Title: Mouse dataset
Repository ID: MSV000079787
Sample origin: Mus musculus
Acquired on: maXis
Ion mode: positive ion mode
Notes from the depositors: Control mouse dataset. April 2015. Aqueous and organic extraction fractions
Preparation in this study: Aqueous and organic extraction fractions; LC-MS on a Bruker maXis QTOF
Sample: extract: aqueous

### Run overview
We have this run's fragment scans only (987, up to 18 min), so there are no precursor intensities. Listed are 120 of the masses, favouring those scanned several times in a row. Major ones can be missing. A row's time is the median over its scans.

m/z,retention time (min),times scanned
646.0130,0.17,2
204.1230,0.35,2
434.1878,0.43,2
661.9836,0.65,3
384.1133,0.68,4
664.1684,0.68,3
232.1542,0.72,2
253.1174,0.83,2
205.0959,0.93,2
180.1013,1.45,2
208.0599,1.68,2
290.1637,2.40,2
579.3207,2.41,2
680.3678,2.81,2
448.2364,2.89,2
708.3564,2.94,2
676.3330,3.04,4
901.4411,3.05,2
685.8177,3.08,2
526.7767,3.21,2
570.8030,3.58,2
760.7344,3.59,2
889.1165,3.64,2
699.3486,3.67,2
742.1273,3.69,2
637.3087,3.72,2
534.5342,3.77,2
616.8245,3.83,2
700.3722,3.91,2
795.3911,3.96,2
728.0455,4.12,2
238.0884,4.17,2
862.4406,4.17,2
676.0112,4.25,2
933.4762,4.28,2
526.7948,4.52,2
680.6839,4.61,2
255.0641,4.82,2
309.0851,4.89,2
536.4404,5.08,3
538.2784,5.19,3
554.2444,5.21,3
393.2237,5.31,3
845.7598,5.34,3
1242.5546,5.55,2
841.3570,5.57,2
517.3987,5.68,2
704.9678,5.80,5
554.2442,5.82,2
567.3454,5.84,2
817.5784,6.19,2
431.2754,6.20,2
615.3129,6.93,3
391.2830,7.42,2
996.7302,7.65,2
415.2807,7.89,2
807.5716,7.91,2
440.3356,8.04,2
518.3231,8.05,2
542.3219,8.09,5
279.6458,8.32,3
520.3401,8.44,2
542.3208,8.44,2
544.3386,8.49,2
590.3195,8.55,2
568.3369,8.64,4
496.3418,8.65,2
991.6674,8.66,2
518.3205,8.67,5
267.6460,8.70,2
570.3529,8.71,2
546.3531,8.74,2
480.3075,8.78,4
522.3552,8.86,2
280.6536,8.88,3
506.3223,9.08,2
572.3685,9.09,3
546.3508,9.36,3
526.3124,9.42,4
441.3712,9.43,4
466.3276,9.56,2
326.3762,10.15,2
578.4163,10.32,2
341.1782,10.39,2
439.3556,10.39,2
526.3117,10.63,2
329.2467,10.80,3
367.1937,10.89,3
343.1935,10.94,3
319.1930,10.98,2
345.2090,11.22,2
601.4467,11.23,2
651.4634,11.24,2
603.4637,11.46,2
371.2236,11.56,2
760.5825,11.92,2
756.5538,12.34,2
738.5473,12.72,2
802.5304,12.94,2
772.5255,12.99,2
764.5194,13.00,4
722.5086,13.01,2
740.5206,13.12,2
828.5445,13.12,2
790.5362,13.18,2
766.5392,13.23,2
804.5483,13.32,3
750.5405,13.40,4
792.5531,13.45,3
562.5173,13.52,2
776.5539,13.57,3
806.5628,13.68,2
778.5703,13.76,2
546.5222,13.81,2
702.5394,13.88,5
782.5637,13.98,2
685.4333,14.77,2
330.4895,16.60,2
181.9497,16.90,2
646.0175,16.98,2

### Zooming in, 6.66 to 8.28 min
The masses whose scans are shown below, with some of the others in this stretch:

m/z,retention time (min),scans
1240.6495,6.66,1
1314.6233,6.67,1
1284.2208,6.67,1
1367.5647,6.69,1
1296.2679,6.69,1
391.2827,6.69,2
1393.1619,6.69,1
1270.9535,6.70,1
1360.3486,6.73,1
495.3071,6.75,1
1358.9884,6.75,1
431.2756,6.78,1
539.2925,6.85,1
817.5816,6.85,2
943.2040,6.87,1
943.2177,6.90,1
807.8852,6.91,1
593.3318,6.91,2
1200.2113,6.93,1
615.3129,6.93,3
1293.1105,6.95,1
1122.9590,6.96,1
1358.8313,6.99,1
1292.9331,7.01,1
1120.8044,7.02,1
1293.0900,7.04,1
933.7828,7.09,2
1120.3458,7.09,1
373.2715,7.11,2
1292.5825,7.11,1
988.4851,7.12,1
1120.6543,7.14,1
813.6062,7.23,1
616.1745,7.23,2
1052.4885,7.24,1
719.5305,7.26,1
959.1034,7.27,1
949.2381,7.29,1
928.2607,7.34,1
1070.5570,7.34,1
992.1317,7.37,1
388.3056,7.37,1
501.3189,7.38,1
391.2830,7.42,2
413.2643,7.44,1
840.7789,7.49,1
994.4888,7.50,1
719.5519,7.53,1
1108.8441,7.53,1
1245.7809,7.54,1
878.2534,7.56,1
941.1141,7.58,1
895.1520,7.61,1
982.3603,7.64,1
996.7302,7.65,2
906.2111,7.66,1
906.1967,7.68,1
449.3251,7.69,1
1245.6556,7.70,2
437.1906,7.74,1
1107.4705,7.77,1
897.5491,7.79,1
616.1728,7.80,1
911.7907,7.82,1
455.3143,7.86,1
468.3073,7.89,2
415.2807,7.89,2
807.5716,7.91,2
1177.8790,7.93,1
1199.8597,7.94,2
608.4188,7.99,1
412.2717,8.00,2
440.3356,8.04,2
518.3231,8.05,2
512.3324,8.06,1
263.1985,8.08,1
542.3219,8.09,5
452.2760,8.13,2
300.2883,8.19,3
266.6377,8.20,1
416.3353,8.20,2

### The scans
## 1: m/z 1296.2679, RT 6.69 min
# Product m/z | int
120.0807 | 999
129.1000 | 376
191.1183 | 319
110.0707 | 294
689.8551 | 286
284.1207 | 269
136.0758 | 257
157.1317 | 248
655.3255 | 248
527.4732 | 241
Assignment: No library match. No confident formula. By mass alone: 136.0758 C8H10NO+, 120.0807 C8H10N+.

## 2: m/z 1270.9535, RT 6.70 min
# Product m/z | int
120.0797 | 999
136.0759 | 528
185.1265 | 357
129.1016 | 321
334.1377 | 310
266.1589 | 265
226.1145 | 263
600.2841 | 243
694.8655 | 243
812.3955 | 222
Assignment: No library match. No confident formula. By mass alone: 136.0759 C8H10NO+, 120.0797 C8H10N+.

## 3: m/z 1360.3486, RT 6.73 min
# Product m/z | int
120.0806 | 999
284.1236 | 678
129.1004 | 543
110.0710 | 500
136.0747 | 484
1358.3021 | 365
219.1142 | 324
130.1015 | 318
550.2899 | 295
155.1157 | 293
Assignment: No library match. No confident formula. By mass alone: 120.0806 C8H10N+.

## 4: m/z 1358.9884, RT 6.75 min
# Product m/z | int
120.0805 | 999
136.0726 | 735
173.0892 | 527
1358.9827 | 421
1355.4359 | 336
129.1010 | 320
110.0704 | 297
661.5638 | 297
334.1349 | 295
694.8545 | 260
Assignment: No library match. No confident formula. By mass alone: 120.0805 C8H10N+, 110.0704 C5H8N3+.

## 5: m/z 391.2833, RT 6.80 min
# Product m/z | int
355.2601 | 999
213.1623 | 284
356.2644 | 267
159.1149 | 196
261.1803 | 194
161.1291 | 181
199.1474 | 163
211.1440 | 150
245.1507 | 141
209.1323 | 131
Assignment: Ion C24H39O4+, likely [M+H]+ of C24H38O4; structure open. This scan alone may not settle the call.
Structure candidates, most likely first:
  CC(CCC(=O)O)C1CCC2C3CC(=O)C4CC(O)CCC4(C)C3CCC12C as [M+H]+: 0.14
  3beta,7beta-Dihydroxychol-5-en-24-oic Acid, CC(CCC(=O)O)C1CCC2C3C(O)C=C4CC(O)CCC4(C)C3CCC12C as [M+H]+: 0.06
  Muricholic acid, CC(CCC(=O)O)C1CCC2C3C(O)C(O)C4CC(O)CCC4(C)C3CCC12C as [M+H-H2O]+: 0.04
  12alpha-hydroxy-3-oxo-5beta-cholan-24-oate, CC(CCC(=O)O)C1CCC2C3CCC4CC(=O)CCC4(C)C3CC(O)C12C as [M+H]+: 0.03
  none of these: 0.73
Peak formulas, by exact mass:
  355.2601 = C24H35O2+
  213.1623 = C16H21+
  209.1323 = C16H17+
  199.1474 = C15H19+

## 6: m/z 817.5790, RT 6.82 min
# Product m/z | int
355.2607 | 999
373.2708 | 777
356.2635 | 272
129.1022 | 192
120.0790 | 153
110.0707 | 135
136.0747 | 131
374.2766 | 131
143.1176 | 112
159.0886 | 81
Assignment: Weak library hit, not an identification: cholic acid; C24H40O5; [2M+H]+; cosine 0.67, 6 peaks. No confident formula. By mass alone: 143.1176 C7H15N2O+, 110.0707 C5H8N3+.

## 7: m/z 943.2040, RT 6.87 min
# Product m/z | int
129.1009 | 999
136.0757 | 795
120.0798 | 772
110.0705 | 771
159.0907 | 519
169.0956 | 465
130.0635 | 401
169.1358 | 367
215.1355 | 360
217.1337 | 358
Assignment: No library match. No confident formula. By mass alone: 159.0907 C10H11N2+, 136.0757 C8H10NO+, 120.0798 C8H10N+, 110.0705 C5H8N3+.

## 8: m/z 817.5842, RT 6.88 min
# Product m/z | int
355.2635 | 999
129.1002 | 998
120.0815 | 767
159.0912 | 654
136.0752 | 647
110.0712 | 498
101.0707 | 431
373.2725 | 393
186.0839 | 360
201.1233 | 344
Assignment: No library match. No confident formula. By mass alone: 159.0912 C10H11N2+, 101.0707 C4H9N2O+.

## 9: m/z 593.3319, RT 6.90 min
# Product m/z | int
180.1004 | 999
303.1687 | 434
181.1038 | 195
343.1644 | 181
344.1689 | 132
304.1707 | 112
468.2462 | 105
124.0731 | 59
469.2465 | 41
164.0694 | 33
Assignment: [M+H]+ of C33H44N4O6; best candidate, uncertain: Urobilinogen, CCC1=C(C)C(Cc2[nH]c(Cc3[nH]c(CC4NC(=O)C(C)=C4CC)c(C)c3CCC(=O)O)c(CCC(=O)O)c2C)NC1=O.
Structure candidates for C33H44N4O6 [M+H]+, most likely first:
  Urobilinogen, CCC1=C(C)C(Cc2[nH]c(Cc3[nH]c(CC4NC(=O)C(C)=C4CC)c(C)c3CCC(=O)O)c(CCC(=O)O)c2C)NC1=O: 0.63
  CCC1=C(C)C(Cc2[nH]c(Cc3[nH]c(CC4NC(=O)C(CC)=C4C)c(C)c3CCC(=O)O)c(CCC(=O)O)c2C)NC1=O: 0.06
  none of these: 0.31
Peak formulas, by exact mass:
  469.2465 = C30H33N2O3+
  468.2462 = C26H34N3O5+
  344.1689 = C14H24N4O6+•
  343.1644 = C19H23N2O4+
  303.1687 = C17H23N2O3+
  180.1004 = C10H14NO2+

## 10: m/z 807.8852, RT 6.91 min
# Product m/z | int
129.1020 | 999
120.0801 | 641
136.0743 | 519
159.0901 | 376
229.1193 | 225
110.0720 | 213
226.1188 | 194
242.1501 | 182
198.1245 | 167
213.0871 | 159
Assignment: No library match. No confident formula. By mass alone: 120.0801 C8H10N+.

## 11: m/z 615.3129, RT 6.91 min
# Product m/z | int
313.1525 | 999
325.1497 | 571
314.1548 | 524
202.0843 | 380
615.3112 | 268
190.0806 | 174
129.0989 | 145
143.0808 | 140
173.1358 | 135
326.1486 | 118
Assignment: Comes out with scan 9, and the two masses fit one molecule, C33H44N4O6, as [M+H]+ there and [M+Na]+ here. So this ion is probably C33H44N4NaO6+.
Structure candidates for C33H44N4O6 [M+Na]+, most likely first:
  Urobilinogen, CCC1=C(C)C(Cc2[nH]c(Cc3[nH]c(CC4NC(=O)C(C)=C4CC)c(C)c3CCC(=O)O)c(CCC(=O)O)c2C)NC1=O: 0.47
  CCC1=C(C)C(Cc2[nH]c(Cc3[nH]c(CC4NC(=O)C(CC)=C4C)c(C)c3CCC(=O)O)c(CCC(=O)O)c2C)NC1=O: 0.03
  none of these: 0.50
Peak formulas, by exact mass:
  615.3112 = precursor
  190.0806 = C6H12N3O4+
  143.0808 = C6H11N2O2+

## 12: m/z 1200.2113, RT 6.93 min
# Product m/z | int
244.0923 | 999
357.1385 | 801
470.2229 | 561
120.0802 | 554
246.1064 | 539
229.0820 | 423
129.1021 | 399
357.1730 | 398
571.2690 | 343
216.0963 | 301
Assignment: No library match. No confident formula. By mass alone: 120.0802 C8H10N+.

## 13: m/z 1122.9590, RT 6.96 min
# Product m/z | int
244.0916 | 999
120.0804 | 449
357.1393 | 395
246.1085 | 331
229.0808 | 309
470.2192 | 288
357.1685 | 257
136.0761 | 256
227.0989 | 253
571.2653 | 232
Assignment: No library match. No confident formula. By mass alone: 136.0761 C8H10NO+, 120.0804 C8H10N+.

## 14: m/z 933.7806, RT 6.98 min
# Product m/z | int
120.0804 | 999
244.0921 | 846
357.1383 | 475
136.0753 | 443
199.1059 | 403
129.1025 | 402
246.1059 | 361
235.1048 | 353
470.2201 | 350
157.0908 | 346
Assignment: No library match. No confident formula. By mass alone: 120.0804 C8H10N+.

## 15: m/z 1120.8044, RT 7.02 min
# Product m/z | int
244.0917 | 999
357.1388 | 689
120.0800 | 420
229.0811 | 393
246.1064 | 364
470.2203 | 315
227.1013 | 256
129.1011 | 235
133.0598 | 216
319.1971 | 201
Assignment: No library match. No confident formula. By mass alone: 120.0800 C8H10N+.

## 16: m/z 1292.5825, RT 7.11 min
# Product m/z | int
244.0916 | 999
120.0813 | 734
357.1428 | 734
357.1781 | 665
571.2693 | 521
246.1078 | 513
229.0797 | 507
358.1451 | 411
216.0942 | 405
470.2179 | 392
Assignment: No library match. No confident formula. By mass alone: 120.0813 C8H10N+.

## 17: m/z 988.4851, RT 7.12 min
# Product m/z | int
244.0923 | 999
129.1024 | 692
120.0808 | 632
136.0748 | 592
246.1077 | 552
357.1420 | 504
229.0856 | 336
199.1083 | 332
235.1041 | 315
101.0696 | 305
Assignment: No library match. No confident formula. By mass alone: 120.0808 C8H10N+, 101.0696 C4H9N2O+.

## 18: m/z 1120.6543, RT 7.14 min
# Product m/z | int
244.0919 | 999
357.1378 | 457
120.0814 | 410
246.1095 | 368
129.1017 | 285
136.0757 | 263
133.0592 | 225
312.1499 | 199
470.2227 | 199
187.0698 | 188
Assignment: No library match. No confident formula. By mass alone: 136.0757 C8H10NO+.

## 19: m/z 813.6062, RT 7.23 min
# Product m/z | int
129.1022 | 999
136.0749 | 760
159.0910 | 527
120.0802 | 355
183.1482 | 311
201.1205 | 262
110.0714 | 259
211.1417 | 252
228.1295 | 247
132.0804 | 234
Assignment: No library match. No confident formula. By mass alone: 159.0910 C10H11N2+, 132.0804 C9H10N+, 120.0802 C8H10N+.

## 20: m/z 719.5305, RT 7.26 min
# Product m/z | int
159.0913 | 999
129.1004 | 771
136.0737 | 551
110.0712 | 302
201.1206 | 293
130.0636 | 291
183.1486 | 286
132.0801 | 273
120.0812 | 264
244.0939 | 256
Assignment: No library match. No confident formula. By mass alone: 159.0913 C10H11N2+, 132.0801 C9H10N+, 120.0812 C8H10N+.

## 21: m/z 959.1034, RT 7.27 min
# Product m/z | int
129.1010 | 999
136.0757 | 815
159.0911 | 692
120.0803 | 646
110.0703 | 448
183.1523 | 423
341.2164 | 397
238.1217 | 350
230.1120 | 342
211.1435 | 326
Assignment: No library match. No confident formula. By mass alone: 159.0911 C10H11N2+, 136.0757 C8H10NO+, 120.0803 C8H10N+, 110.0703 C5H8N3+.

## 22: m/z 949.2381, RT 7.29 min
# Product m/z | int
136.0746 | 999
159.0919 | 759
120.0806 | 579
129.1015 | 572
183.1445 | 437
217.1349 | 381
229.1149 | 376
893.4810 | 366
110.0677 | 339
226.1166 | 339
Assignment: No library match. No confident formula. By mass alone: 120.0806 C8H10N+.

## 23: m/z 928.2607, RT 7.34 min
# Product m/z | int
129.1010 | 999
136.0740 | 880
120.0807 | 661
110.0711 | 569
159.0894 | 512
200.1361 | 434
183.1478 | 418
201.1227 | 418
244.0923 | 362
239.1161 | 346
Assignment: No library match. No confident formula. By mass alone: 120.0807 C8H10N+.

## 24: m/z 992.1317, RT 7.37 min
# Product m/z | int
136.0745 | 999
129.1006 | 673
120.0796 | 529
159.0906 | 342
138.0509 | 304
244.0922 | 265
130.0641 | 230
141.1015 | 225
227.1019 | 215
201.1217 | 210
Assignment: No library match. No confident formula. By mass alone: 159.0906 C10H11N2+, 130.0641 C9H8N+, 120.0796 C8H10N+.

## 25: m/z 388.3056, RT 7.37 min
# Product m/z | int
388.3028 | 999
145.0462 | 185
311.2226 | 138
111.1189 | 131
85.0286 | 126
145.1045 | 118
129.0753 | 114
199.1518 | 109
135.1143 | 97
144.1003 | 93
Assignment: acylcarnitine; CAR 14:0;O; C21H41NO5; [M+H]+.
Peak formulas, by exact mass:
  388.3028 = precursor
  85.0286 = C4H5O2+

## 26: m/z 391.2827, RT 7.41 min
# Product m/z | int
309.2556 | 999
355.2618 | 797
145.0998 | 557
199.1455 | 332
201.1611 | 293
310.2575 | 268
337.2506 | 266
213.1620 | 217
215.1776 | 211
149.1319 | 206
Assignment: Level 2: 12-Ketolithocholic acid | C24H38O4 | [M+H]+ | CC(CCC(=O)O)C1CCC2C3CCC4CC(O)CCC4(C)C3CC(=O)C12C.
Peak formulas, by exact mass:
  355.2618 = C24H35O2+
  337.2506 = C24H33O+
  309.2556 = C23H33+
  215.1776 = C16H23+
  213.1620 = C16H21+
  149.1319 = C11H17+
  145.0998 = C11H13+

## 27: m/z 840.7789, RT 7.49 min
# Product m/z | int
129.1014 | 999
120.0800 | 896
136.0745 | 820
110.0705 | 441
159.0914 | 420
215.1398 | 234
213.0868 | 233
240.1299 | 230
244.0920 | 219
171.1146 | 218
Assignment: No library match. No confident formula. By mass alone: 120.0800 C8H10N+, 110.0705 C5H8N3+.

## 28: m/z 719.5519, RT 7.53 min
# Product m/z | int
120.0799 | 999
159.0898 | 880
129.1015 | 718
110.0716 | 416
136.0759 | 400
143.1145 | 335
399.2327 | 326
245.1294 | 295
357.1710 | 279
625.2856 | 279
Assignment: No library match. No confident formula. By mass alone: 136.0759 C8H10NO+, 120.0799 C8H10N+.

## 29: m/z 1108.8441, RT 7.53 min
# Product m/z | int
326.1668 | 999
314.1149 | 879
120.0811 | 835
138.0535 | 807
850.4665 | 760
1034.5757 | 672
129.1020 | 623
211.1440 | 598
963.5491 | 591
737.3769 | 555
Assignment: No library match. No confident formula. By mass alone: 120.0811 C8H10N+.

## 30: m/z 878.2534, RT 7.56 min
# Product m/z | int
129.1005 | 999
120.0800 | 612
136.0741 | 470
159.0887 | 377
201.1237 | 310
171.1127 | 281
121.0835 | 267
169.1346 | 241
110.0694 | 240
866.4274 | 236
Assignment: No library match. No confident formula. By mass alone: 120.0800 C8H10N+.

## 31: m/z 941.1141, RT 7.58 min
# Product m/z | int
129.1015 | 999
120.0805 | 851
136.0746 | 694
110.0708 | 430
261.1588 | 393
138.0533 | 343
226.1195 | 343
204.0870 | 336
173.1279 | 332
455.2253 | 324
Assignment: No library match. No confident formula. By mass alone: 120.0805 C8H10N+.

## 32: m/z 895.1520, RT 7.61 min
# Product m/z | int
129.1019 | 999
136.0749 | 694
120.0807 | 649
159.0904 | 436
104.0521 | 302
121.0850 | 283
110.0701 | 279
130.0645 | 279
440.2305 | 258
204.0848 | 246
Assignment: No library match. No confident formula. By mass alone: 159.0904 C10H11N2+, 130.0645 C9H8N+, 120.0807 C8H10N+, 110.0701 C5H8N3+.

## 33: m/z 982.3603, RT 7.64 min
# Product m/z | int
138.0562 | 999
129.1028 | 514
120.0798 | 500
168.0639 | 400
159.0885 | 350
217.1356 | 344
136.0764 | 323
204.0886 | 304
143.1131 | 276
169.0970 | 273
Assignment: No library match. No confident formula. By mass alone: 120.0798 C8H10N+.

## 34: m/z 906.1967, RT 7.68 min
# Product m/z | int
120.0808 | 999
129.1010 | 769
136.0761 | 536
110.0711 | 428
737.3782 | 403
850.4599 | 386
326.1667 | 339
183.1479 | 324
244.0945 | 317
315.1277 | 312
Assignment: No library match. No confident formula. By mass alone: 136.0761 C8H10NO+, 120.0808 C8H10N+.

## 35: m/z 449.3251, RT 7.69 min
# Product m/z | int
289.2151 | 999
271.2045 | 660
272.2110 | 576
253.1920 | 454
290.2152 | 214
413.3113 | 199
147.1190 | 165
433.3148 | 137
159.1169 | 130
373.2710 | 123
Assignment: Ion formula probably C27H45O5+. Much of the strong signal is not assigned to this ion.

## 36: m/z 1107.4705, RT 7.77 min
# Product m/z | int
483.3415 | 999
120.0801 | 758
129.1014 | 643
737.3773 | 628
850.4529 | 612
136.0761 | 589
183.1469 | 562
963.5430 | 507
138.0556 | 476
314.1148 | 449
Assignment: Ion formula probably C51H71N12O12S2+.
Peak formulas, by exact mass:
  136.0761 = C8H10NO+
  120.0801 = C8H10N+

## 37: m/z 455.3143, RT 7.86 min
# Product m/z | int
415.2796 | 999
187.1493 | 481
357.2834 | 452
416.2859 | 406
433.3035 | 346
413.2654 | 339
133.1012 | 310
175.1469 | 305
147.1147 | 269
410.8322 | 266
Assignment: Ion formula probably C29H43O4+. Much of the strong signal is not assigned to this ion.

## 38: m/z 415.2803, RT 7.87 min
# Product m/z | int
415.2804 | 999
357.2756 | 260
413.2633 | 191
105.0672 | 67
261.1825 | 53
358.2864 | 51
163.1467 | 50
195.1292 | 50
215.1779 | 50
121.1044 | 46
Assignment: Likely ChenoDeoxyCholic acid, CC(CCC(=O)O)C1CCC2C3C(O)CC4CC(O)CCC4(C)C3CCC12C or a close isomer (C24H40O4, [M+Na]+).

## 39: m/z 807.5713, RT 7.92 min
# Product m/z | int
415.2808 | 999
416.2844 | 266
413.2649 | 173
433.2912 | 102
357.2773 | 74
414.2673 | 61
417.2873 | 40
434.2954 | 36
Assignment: Elutes with scan 38, and together they fit one molecule, C24H40O4, as [M+Na]+ there and [2M+Na]+ here. That would make the ion C48H80NaO8+.

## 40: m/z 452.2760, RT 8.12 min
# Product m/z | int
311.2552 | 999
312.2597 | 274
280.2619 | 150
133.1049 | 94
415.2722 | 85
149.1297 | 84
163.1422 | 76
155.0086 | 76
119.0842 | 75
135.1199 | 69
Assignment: Ion formula C21H43NO7P+; adduct and structure open.
Peak formulas, by exact mass:
  311.2552 = C19H35O3+
  280.2619 = C18H34NO+
  119.0842 = C9H11+

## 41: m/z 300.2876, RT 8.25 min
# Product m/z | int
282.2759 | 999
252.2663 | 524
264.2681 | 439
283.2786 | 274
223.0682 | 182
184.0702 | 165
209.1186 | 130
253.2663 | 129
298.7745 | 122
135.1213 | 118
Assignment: Ion formula C18H38NO2+; adduct and structure open. Much of the strong signal is not assigned to this ion.

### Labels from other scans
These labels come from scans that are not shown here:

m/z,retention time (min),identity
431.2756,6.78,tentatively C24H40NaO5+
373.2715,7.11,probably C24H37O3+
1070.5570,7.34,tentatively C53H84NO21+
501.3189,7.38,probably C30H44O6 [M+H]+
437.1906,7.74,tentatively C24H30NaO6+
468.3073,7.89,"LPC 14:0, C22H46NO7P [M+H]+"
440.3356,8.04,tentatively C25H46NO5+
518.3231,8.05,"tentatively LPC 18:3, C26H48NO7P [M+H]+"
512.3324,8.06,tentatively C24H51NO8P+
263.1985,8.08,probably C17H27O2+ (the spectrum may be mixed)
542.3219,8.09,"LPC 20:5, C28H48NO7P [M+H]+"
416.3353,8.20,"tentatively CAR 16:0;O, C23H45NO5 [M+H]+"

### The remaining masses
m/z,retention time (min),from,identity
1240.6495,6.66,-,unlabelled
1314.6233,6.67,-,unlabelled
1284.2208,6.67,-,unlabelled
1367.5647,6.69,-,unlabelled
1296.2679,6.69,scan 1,unlabelled
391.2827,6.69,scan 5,probably C24H38O4 [M+H]+
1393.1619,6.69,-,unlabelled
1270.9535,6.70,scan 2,unlabelled
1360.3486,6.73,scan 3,unlabelled
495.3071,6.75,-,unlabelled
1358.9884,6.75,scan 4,unlabelled
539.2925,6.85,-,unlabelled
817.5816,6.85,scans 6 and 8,unlabelled
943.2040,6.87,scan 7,unlabelled
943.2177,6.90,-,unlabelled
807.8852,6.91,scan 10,unlabelled
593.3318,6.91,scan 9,"tentatively Urobilinogen, C33H44N4O6 [M+H]+"
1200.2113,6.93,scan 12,unlabelled
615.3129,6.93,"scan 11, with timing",probably [M+Na]+ of the molecule that gives 593.3318 (tentatively Urobilinogen)
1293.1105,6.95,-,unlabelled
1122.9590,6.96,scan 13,unlabelled
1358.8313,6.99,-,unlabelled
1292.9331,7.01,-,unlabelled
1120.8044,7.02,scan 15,unlabelled
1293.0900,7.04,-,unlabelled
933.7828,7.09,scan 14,unlabelled
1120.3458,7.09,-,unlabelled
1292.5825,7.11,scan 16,unlabelled
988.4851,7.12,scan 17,unlabelled
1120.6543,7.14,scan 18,unlabelled
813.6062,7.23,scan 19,unlabelled
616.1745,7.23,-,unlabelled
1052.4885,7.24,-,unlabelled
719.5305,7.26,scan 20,unlabelled
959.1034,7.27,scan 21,unlabelled
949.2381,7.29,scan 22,unlabelled
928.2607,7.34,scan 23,unlabelled
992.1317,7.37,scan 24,unlabelled
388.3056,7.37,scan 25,"CAR 14:0;O, C21H41NO5 [M+H]+"
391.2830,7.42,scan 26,"putatively 12-Ketolithocholic acid, C24H38O4 [M+H]+"
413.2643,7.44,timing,probably [M+Na]+ of the molecule that gives 391.2830 (putatively 12-Ketolithocholic acid)
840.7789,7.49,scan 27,unlabelled
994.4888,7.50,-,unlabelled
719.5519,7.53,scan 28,unlabelled
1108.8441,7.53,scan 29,unlabelled
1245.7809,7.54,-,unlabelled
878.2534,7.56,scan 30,unlabelled
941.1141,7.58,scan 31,unlabelled
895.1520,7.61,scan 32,unlabelled
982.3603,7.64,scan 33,unlabelled
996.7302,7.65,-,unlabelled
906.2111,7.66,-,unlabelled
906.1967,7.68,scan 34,unlabelled
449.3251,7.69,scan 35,tentatively C27H45O5+ (the spectrum may be mixed)
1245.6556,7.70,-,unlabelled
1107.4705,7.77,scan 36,tentatively C51H71N12O12S2+
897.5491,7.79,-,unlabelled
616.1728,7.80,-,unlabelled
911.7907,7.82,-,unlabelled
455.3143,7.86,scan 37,tentatively C29H43O4+ (the spectrum may be mixed)
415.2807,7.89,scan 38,"likely ChenoDeoxyCholic acid or an isomer, C24H40O4 [M+Na]+"
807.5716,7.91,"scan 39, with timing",probably [2M+Na]+ of the molecule that gives 415.2807 (likely ChenoDeoxyCholic acid or an isomer)
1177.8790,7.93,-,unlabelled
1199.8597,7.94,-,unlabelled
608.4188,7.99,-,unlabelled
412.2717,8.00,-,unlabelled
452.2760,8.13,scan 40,C21H43NO7P+
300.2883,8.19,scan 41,probably C18H38NO2+ (the spectrum may be mixed)
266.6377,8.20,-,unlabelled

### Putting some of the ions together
- At 6.91 min, 2 masses probably come from one molecule, tentatively Urobilinogen (C33H44N4O6): 593.3318 [M+H]+ and 615.3129 [M+Na]+.
- At 7.42 min, 2 masses probably come from one molecule, putatively 12-Ketolithocholic acid (C24H38O4): 391.2830 [M+H]+ and 413.2643 [M+Na]+.
- At 7.89 min, 2 masses probably come from one molecule, likely ChenoDeoxyCholic acid or an isomer (C24H40O4): 415.2807 [M+Na]+ and 807.5716 [2M+Na]+.